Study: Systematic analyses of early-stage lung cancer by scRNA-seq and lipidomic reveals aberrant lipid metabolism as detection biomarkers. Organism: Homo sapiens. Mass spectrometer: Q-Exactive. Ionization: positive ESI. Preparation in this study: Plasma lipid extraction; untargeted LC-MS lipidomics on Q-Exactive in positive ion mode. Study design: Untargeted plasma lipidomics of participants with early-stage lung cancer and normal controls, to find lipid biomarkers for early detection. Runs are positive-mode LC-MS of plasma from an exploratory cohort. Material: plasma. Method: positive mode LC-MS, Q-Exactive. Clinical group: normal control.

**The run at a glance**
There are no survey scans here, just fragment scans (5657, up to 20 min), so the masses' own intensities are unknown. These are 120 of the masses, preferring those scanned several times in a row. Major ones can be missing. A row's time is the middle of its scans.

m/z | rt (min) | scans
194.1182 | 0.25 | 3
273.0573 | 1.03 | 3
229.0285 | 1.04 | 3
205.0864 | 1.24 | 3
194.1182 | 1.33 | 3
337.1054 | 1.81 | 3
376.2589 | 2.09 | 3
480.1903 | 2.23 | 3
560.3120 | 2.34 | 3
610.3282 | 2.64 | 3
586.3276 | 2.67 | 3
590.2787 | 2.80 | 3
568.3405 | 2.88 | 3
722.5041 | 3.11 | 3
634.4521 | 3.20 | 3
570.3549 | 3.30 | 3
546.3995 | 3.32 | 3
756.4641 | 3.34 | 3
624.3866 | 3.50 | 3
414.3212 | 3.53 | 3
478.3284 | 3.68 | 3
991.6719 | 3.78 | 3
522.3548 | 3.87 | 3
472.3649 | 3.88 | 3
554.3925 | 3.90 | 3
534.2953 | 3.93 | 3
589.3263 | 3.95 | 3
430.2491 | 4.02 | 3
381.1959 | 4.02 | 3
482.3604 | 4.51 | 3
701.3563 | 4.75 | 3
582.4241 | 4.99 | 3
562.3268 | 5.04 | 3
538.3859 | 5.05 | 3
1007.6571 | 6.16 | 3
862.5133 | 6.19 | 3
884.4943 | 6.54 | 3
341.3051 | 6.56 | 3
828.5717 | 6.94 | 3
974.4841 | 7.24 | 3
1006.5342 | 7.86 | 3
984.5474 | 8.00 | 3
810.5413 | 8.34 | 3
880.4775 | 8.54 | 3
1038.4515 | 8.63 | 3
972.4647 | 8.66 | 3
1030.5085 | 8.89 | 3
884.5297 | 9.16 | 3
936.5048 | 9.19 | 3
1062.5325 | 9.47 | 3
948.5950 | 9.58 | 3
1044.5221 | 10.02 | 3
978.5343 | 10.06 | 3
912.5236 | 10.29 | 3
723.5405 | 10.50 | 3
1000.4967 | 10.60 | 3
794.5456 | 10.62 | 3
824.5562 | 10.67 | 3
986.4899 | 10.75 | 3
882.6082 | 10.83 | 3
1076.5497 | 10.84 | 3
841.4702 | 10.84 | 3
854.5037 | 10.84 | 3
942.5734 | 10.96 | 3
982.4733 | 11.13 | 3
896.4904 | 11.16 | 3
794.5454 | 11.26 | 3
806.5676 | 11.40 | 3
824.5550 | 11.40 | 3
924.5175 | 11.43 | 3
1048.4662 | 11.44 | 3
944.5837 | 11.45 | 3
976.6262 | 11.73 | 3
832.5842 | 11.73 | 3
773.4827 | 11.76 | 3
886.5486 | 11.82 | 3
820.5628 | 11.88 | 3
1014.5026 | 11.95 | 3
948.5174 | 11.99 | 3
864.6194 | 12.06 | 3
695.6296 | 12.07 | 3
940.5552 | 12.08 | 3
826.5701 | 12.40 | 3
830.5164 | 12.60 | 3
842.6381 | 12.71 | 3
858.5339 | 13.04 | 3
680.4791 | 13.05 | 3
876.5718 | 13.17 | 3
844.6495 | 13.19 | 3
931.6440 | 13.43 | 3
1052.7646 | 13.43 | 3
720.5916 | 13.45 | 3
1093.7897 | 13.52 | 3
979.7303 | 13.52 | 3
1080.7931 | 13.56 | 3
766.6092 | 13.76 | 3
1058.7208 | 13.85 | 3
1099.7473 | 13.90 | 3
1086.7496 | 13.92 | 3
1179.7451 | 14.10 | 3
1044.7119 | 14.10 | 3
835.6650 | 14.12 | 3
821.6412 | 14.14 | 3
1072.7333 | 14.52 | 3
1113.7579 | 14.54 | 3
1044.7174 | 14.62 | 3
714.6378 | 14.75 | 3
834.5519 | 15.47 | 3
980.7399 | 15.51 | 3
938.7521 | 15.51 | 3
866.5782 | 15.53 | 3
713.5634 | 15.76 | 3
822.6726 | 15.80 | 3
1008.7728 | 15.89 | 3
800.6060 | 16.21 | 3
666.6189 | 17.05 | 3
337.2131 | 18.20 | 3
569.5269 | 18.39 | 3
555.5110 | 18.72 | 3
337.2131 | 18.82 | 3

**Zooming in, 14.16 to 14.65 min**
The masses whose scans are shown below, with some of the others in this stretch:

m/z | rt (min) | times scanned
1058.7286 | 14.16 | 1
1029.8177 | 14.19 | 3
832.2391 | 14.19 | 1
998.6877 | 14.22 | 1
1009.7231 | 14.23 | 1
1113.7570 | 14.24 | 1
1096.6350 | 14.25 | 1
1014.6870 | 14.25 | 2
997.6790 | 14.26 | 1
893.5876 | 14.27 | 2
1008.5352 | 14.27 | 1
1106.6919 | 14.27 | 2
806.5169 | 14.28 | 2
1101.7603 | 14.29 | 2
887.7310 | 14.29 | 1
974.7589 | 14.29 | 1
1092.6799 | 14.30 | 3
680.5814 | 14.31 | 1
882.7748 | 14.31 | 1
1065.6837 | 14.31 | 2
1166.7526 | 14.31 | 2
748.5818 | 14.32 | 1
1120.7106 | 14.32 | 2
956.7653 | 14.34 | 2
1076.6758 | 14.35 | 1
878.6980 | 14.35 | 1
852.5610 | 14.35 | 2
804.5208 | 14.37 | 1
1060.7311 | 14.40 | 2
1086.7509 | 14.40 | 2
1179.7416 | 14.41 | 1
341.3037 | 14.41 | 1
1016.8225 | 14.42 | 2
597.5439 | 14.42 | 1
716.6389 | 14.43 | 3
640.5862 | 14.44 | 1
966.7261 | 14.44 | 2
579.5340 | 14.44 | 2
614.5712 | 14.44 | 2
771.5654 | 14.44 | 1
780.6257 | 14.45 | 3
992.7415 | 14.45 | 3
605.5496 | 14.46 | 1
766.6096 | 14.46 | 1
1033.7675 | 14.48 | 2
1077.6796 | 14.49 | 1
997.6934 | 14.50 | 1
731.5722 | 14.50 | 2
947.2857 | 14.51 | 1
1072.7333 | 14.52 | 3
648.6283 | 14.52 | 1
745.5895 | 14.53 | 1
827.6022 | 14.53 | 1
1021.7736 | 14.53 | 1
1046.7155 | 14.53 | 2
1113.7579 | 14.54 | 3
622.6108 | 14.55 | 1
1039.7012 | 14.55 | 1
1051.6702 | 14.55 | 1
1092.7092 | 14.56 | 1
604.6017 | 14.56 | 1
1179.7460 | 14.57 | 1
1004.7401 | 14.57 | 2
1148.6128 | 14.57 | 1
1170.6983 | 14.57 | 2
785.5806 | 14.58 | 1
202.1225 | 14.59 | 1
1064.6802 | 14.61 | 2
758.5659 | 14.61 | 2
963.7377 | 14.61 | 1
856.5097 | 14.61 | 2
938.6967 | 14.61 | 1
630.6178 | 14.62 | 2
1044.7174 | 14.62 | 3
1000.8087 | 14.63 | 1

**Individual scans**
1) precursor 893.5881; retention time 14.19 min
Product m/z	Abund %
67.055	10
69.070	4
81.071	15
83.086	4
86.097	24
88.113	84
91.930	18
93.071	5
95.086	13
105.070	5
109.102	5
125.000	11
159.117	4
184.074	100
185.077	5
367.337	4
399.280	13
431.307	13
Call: By mass alone: 95.086 C7H11+, 93.071 C7H9+, 88.113 C5H14N+, 86.097 C5H12N+, 81.071 C6H9+, 67.055 C5H7+.

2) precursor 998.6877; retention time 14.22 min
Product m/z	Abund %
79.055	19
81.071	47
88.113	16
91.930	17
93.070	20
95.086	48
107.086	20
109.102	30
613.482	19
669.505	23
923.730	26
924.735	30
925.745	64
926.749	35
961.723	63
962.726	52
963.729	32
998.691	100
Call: By mass alone: 109.102 C8H13+, 107.086 C8H11+, 95.086 C7H11+, 93.070 C7H9+, 88.113 C5H14N+, 81.071 C6H9+, 79.055 C6H7+.

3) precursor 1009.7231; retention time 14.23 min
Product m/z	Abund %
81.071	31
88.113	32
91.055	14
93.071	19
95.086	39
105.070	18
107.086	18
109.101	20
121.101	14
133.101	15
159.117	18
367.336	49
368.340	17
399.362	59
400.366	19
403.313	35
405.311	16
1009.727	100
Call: By mass alone: 121.101 C9H13+, 109.101 C8H13+, 107.086 C8H11+, 105.070 C8H9+, 95.086 C7H11+, 93.071 C7H9+, 91.055 C7H7+, 88.113 C5H14N+, 81.071 C6H9+.

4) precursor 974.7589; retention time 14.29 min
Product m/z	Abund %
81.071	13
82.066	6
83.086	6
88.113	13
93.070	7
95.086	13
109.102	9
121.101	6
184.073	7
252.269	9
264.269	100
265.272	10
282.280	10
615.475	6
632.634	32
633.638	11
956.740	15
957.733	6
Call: Ion C54H104NO13+, likely [M+H]+ of C54H103NO13; structure open. (p = 0.90). Likely class: Sphingolipids. This scan alone may not settle the call.
Fragment ions:
  957.733 = C54H101O13+ (loss of NH3)
  956.740 = C54H102NO12+ (loss of H2O)
  632.634 = C42H82NO2+
  282.280 = C18H36NO+
  264.269 = C18H34N+
  252.269 = C17H34N+
  121.101 = C9H13+
  109.102 = C8H13+
  95.086 = C7H11+
  93.070 = C7H9+
  88.113 = C5H14N+
  83.086 = C6H11+
  82.066 = C5H8N+
  81.071 = C6H9+

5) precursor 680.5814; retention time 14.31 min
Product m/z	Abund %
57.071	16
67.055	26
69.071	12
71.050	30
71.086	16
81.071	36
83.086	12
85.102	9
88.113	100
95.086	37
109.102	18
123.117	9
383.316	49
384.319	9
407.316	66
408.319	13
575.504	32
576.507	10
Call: The ion is C41H78NO6+. (p = 0.99).
Fragment ions:
  575.504 = C37H67O4+ (loss of C4H11NO2)
  407.316 = C25H43O4+
  383.316 = C23H43O4+
  123.117 = C9H15+
  109.102 = C8H13+
  95.086 = C7H11+
  85.102 = C6H13+
  83.086 = C6H11+
  81.071 = C6H9+
  71.086 = C5H11+
  71.050 = C4H7O+
  69.071 = C5H9+
  67.055 = C5H7+
  57.071 = C4H9+

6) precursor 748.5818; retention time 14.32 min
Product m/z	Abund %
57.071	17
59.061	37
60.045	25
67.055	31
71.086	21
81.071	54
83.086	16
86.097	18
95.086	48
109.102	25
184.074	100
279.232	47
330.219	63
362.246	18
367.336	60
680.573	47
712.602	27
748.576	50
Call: PC 33:0, C41H82NO8P, [M+H]+; phosphatidylcholine by its class-specific fragments.
Fragment ions:
  367.336 = C27H43+
  330.219 = C17H33NO3P+
  279.232 = C18H31O2+
  109.102 = C8H13+
  95.086 = C7H11+
  86.097 = C5H12N+
  83.086 = C6H11+
  81.071 = C6H9+
  71.086 = C5H11+
  67.055 = C5H7+
  60.045 = C2H6NO+
  57.071 = C4H9+

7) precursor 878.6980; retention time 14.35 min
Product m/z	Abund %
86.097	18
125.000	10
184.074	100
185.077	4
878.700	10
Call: ether phosphatidylcholine; PC O-44:5; C52H96NO7P; [M+H]+. Only the total of carbons and double bonds is known.
Fragment ions:
  878.700 = precursor
  125.000 = C2H6O4P+
  86.097 = C5H12N+

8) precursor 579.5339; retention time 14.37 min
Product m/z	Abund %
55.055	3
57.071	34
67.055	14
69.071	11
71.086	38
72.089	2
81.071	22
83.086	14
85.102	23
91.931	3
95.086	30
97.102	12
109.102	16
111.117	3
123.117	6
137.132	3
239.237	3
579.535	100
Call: The ion is C37H71O4+. (p = 1.00). Likely class: Glycerolipids.
Fragment ions:
  579.535 = precursor
  239.237 = C16H31O+
  137.132 = C10H17+
  123.117 = C9H15+
  111.117 = C8H15+
  109.102 = C8H13+
  97.102 = C7H13+
  95.086 = C7H11+
  85.102 = C6H13+
  83.086 = C6H11+
  81.071 = C6H9+
  71.086 = C5H11+
  69.071 = C5H9+
  67.055 = C5H7+
  57.071 = C4H9+
  55.055 = C4H7+

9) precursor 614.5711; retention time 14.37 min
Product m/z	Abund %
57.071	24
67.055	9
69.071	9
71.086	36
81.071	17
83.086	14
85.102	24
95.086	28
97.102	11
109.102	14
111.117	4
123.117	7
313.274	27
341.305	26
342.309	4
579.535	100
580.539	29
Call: DG 16:0_18:0, C37H72O5, [M+NH4]+; diacylglycerol by its class-specific fragments.
Fragment ions:
  579.535 = C37H71O4+ (loss of H2O + NH3)
  341.305 = C21H41O3+
  313.274 = C19H37O3+
  123.117 = C9H15+
  111.117 = C8H15+
  109.102 = C8H13+
  97.102 = C7H13+
  95.086 = C7H11+
  85.102 = C6H13+
  83.086 = C6H11+
  81.071 = C6H9+
  71.086 = C5H11+
  69.071 = C5H9+
  67.055 = C5H7+
  57.071 = C4H9+

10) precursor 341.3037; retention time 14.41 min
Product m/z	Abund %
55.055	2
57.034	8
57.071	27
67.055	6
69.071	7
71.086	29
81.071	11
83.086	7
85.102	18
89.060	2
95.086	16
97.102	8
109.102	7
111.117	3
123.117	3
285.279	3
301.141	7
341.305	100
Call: The ion is C21H41O3+. (p = 1.00). Likely class: Glycerolipids.
Fragment ions:
  341.305 = precursor
  285.279 = C18H37O2+ (loss of C3H4O)
  123.117 = C9H15+
  111.117 = C8H15+
  109.102 = C8H13+
  97.102 = C7H13+
  95.086 = C7H11+
  85.102 = C6H13+
  83.086 = C6H11+
  81.071 = C6H9+
  71.086 = C5H11+
  69.071 = C5H9+
  67.055 = C5H7+
  57.071 = C4H9+
  57.034 = C3H5O+
  55.055 = C4H7+

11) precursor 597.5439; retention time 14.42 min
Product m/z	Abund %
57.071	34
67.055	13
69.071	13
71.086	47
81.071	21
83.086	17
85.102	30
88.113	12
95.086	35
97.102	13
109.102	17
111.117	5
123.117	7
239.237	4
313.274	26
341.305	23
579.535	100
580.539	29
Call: Appears at about the same time as scan 9, and the two masses fit one molecule, C37H72O5, as [M+NH4]+ there and [M+H]+ here. So this ion is probably C37H73O5+.
Fragment ions:
  579.535 = C37H71O4+ (loss of H2O)
  341.305 = C21H41O3+
  313.274 = C19H37O3+
  239.237 = C16H31O+
  123.117 = C9H15+
  111.117 = C8H15+
  109.102 = C8H13+
  97.102 = C7H13+
  95.086 = C7H11+
  85.102 = C6H13+
  83.086 = C6H11+
  81.071 = C6H9+
  71.086 = C5H11+
  69.071 = C5H9+
  67.055 = C5H7+
  57.071 = C4H9+

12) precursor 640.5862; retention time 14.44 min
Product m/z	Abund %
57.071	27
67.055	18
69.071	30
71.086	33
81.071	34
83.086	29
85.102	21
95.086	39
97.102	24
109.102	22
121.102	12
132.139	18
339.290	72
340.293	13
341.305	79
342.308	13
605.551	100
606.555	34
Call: The ion is C39H78NO5+. (p = 1.00).
Fragment ions:
  605.551 = C39H73O4+ (loss of H2O + NH3)
  341.305 = C21H41O3+
  339.290 = C21H39O3+
  121.102 = C9H13+
  109.102 = C8H13+
  97.102 = C7H13+
  95.086 = C7H11+
  85.102 = C6H13+
  83.086 = C6H11+
  81.071 = C6H9+
  71.086 = C5H11+
  69.071 = C5H9+
  67.055 = C5H7+
  57.071 = C4H9+

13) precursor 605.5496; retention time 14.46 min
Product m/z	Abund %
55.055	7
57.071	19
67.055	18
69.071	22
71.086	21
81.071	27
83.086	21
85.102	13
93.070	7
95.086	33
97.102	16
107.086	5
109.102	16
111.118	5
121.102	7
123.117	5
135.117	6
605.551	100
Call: The ion is C39H73O4+. (p = 1.00). Likely class: Glycerolipids.
Fragment ions:
  605.551 = precursor
  135.117 = C10H15+
  123.117 = C9H15+
  121.102 = C9H13+
  111.118 = C8H15+
  109.102 = C8H13+
  107.086 = C8H11+
  97.102 = C7H13+
  95.086 = C7H11+
  93.070 = C7H9+
  85.102 = C6H13+
  83.086 = C6H11+
  81.071 = C6H9+
  71.086 = C5H11+
  69.071 = C5H9+
  67.055 = C5H7+
  57.071 = C4H9+
  55.055 = C4H7+

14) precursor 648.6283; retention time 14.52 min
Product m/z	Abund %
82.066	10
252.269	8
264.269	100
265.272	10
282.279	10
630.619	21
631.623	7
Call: The fragments point to ceramide: Cer 18:1;O2/24:1, C42H81NO3, [M+H]+.
Fragment ions:
  630.619 = C42H80NO2+ (loss of H2O)
  282.279 = C18H36NO+
  264.269 = C18H34N+
  252.269 = C17H34N+
  82.066 = C5H8N+

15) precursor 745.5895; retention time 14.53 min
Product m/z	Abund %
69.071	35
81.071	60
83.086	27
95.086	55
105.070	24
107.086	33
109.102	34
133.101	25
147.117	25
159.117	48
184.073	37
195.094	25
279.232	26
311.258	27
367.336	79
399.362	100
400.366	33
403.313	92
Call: By mass alone: 109.102 C8H13+, 107.086 C8H11+, 105.070 C8H9+, 95.086 C7H11+, 83.086 C6H11+, 81.071 C6H9+, 69.071 C5H9+.

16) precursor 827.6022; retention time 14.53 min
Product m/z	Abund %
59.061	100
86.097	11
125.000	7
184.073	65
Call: By mass alone: 86.097 C5H12N+, 59.061 C2H7N2+.

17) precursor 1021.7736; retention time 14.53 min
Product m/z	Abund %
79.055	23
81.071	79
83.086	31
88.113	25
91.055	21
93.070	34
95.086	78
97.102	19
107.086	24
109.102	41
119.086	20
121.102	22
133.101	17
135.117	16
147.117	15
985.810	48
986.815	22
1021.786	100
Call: By mass alone: 121.102 C9H13+, 119.086 C9H11+, 109.102 C8H13+, 107.086 C8H11+, 97.102 C7H13+, 95.086 C7H11+, 93.070 C7H9+, 91.055 C7H7+, 88.113 C5H14N+, 83.086 C6H11+, 81.071 C6H9+, 79.055 C6H7+.

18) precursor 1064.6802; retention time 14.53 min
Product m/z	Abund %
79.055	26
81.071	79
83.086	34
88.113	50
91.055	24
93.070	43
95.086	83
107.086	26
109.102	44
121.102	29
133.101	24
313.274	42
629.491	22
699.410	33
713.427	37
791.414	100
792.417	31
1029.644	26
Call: Neutral losses: H2O + NH3 to 1029.644. By mass alone: 121.102 C9H13+, 109.102 C8H13+, 107.086 C8H11+, 95.086 C7H11+, 93.070 C7H9+, 91.055 C7H7+, 88.113 C5H14N+, 83.086 C6H11+, 81.071 C6H9+, 79.055 C6H7+.

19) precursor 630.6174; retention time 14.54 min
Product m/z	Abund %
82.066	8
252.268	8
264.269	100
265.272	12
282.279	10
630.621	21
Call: The ion is C42H80NO2+. (p = 1.00). Likely class: Sphingolipids.
Fragment ions:
  630.621 = precursor
  282.279 = C18H36NO+
  264.269 = C18H34N+
  252.268 = C17H34N+
  82.066 = C5H8N+

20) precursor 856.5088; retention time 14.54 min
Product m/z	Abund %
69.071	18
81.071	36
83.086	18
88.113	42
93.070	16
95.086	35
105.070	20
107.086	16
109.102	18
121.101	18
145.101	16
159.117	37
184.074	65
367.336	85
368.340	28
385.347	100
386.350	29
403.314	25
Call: By mass alone: 109.102 C8H13+, 107.086 C8H11+, 105.070 C8H9+, 95.086 C7H11+, 93.070 C7H9+, 88.113 C5H14N+, 83.086 C6H11+, 81.071 C6H9+, 69.071 C5H9+.

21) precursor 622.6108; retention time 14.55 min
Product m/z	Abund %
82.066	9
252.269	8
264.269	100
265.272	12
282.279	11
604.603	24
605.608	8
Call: Cer 18:1;O2/22:0, C40H79NO3, [M+H]+; ceramide by its class-specific fragments.
Fragment ions:
  604.603 = C40H78NO2+ (loss of H2O)
  282.279 = C18H36NO+
  264.269 = C18H34N+
  252.269 = C17H34N+
  82.066 = C5H8N+

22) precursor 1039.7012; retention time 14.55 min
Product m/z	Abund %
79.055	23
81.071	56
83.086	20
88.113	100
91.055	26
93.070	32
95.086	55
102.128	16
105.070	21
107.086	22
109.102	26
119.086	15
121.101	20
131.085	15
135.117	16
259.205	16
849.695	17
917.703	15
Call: By mass alone: 121.101 C9H13+, 119.086 C9H11+, 109.102 C8H13+, 107.086 C8H11+, 105.070 C8H9+, 102.128 C6H16N+, 95.086 C7H11+, 93.070 C7H9+, 91.055 C7H7+, 88.113 C5H14N+, 83.086 C6H11+, 81.071 C6H9+, 79.055 C6H7+.

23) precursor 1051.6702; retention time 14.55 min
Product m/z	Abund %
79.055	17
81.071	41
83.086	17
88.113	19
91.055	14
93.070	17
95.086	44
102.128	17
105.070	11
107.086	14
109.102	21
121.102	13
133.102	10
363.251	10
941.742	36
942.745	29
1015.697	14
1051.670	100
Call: Neutral losses: HCl to 1015.697. By mass alone: 133.102 C10H13+, 121.102 C9H13+, 109.102 C8H13+, 107.086 C8H11+, 105.070 C8H9+, 102.128 C6H16N+, 95.086 C7H11+, 93.070 C7H9+, 91.055 C7H7+, 88.113 C5H14N+, 83.086 C6H11+, 81.071 C6H9+, 79.055 C6H7+.

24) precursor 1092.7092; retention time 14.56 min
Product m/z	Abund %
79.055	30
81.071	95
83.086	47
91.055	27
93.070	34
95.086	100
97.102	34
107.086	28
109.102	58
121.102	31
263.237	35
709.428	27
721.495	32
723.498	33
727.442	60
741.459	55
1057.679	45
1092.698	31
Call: Neutral losses: H2O + NH3 to 1057.679. By mass alone: 121.102 C9H13+, 109.102 C8H13+, 107.086 C8H11+, 97.102 C7H13+, 95.086 C7H11+, 93.070 C7H9+, 91.055 C7H7+, 83.086 C6H11+, 81.071 C6H9+, 79.055 C6H7+.

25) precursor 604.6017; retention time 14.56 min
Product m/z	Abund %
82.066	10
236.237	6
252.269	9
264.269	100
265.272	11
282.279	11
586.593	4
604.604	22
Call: Elutes with scan 21, and the two masses fit one molecule, C40H79NO3, as [M+H]+ there and [M+H-H2O]+ here. So this ion is probably C40H78NO2+.
Fragment ions:
  604.604 = precursor
  586.593 = C40H76NO+ (loss of H2O)
  282.279 = C18H36NO+
  264.269 = C18H34N+
  252.269 = C17H34N+
  236.237 = C16H30N+
  82.066 = C5H8N+

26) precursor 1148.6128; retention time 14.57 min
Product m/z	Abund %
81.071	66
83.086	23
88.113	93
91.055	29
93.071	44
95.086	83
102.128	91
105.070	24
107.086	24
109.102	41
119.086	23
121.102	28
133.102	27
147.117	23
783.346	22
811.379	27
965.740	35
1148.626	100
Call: By mass alone: 133.102 C10H13+, 121.102 C9H13+, 119.086 C9H11+, 109.102 C8H13+, 107.086 C8H11+, 105.070 C8H9+, 102.128 C6H16N+, 95.086 C7H11+, 93.071 C7H9+, 91.055 C7H7+, 88.113 C5H14N+, 83.086 C6H11+, 81.071 C6H9+.

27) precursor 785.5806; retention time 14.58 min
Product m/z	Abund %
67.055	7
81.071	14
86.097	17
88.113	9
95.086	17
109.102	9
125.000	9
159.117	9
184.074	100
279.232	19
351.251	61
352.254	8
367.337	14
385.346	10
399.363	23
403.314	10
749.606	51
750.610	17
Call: Neutral losses: HCl to 749.606. By mass alone: 109.102 C8H13+, 95.086 C7H11+, 88.113 C5H14N+, 86.097 C5H12N+, 81.071 C6H9+, 67.055 C5H7+.

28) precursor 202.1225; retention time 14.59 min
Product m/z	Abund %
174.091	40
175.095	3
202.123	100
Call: [M+H]+ of C13H15NO; best candidate, uncertain: 6-ethoxy-2,4-dimethylquinoline, CCOc1ccc2nc(C)cc(C)c2c1. (p = 0.66).
Structure candidates for C13H15NO [M+H]+, most likely first:
  6-ethoxy-2,4-dimethylquinoline, CCOc1ccc2nc(C)cc(C)c2c1 66%
  none of these 34%
Fragment ions:
  202.123 = precursor
  174.091 = C11H12NO+ (loss of C2H4)

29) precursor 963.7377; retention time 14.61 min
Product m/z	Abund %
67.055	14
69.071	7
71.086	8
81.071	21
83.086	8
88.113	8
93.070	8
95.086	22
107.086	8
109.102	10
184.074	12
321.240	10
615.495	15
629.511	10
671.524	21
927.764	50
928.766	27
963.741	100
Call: Neutral losses: HCl to 927.764. By mass alone: 109.102 C8H13+, 107.086 C8H11+, 95.086 C7H11+, 93.070 C7H9+, 88.113 C5H14N+, 83.086 C6H11+, 81.071 C6H9+, 71.086 C5H11+, 69.071 C5H9+, 67.055 C5H7+.

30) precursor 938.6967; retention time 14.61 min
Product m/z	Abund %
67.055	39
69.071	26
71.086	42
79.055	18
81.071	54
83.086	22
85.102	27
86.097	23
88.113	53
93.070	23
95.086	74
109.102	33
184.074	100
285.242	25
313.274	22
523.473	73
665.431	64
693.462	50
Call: By mass alone: 109.102 C8H13+, 95.086 C7H11+, 93.070 C7H9+, 88.113 C5H14N+, 86.097 C5H12N+, 85.102 C6H13+, 83.086 C6H11+, 81.071 C6H9+, 79.055 C6H7+, 71.086 C5H11+, 69.071 C5H9+, 67.055 C5H7+.

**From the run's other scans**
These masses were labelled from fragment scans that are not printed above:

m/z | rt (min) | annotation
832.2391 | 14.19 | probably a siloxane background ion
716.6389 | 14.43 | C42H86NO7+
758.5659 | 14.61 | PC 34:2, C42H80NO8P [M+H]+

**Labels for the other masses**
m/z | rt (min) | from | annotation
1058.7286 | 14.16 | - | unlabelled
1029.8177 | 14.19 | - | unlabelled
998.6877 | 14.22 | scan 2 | unlabelled
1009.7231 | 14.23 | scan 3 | unlabelled
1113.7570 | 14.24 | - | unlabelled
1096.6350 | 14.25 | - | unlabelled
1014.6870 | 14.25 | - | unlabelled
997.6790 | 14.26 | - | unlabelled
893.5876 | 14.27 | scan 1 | unlabelled
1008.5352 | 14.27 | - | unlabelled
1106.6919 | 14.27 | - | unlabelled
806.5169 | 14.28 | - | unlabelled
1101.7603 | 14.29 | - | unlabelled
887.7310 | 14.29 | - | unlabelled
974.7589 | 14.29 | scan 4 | probably C54H103NO13 [M+H]+
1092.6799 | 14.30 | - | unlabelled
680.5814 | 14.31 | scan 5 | C41H78NO6+
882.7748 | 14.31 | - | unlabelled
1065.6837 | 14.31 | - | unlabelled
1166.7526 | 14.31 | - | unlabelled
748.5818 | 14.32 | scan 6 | PC 33:0, C41H82NO8P [M+H]+
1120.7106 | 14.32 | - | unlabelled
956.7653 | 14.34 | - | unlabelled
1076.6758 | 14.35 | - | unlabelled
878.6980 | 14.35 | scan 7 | PC O-44:5, C52H96NO7P [M+H]+
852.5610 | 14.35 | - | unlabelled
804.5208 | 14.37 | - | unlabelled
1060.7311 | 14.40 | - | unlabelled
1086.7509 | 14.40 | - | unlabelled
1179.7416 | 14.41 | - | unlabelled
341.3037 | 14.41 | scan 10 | C21H41O3+
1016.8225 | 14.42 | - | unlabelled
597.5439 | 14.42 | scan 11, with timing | probably [M+H]+ of the molecule that gives 614.5712 (DG 16:0_18:0)
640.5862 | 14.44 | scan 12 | C39H78NO5+
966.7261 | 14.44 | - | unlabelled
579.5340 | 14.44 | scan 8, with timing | probably [M+H-H2O]+ of the molecule that gives 614.5712 (DG 16:0_18:0)
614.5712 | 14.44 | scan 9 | DG 16:0_18:0, C37H72O5 [M+NH4]+
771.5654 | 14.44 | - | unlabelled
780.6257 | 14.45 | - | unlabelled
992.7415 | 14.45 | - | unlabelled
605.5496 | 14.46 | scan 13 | C39H73O4+
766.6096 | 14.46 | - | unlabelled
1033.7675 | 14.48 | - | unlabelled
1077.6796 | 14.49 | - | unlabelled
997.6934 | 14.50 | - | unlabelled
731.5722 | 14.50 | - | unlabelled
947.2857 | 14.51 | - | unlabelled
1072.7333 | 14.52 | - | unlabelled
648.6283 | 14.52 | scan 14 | Cer 18:1;O2/24:1, C42H81NO3 [M+H]+
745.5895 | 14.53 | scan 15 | unlabelled
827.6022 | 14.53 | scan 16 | unlabelled
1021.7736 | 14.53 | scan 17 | unlabelled
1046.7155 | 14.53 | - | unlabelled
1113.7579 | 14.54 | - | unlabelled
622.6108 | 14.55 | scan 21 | Cer 18:1;O2/22:0, C40H79NO3 [M+H]+
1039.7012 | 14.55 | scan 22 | unlabelled
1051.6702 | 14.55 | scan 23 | unlabelled
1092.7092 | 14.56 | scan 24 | unlabelled
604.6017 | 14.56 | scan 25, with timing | probably [M+H-H2O]+ of the molecule that gives 622.6108 (Cer 18:1;O2/22:0)
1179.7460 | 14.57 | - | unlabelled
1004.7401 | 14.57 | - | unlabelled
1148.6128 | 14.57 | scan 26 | unlabelled
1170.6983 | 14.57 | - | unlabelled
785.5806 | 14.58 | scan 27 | unlabelled
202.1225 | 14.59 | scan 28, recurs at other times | tentatively 6-ethoxy-2,4-dimethylquinoline, C13H15NO [M+H]+ (perhaps background, or a peak's tail)
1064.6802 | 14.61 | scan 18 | unlabelled
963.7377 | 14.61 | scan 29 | unlabelled
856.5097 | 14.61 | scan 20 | unlabelled
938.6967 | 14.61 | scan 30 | unlabelled
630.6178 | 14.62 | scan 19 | C42H80NO2+
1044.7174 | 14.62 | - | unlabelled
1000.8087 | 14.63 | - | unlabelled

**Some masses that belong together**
- At 14.44 min, 3 masses probably come from one molecule, DG 16:0_18:0 (C37H72O5): 614.5712 [M+NH4]+, 597.5439 [M+H]+ and 579.5340 [M+H-H2O]+.
- At 14.55 min, 2 masses probably come from one molecule, Cer 18:1;O2/22:0 (C40H79NO3): 622.6108 [M+H]+ and 604.6017 [M+H-H2O]+.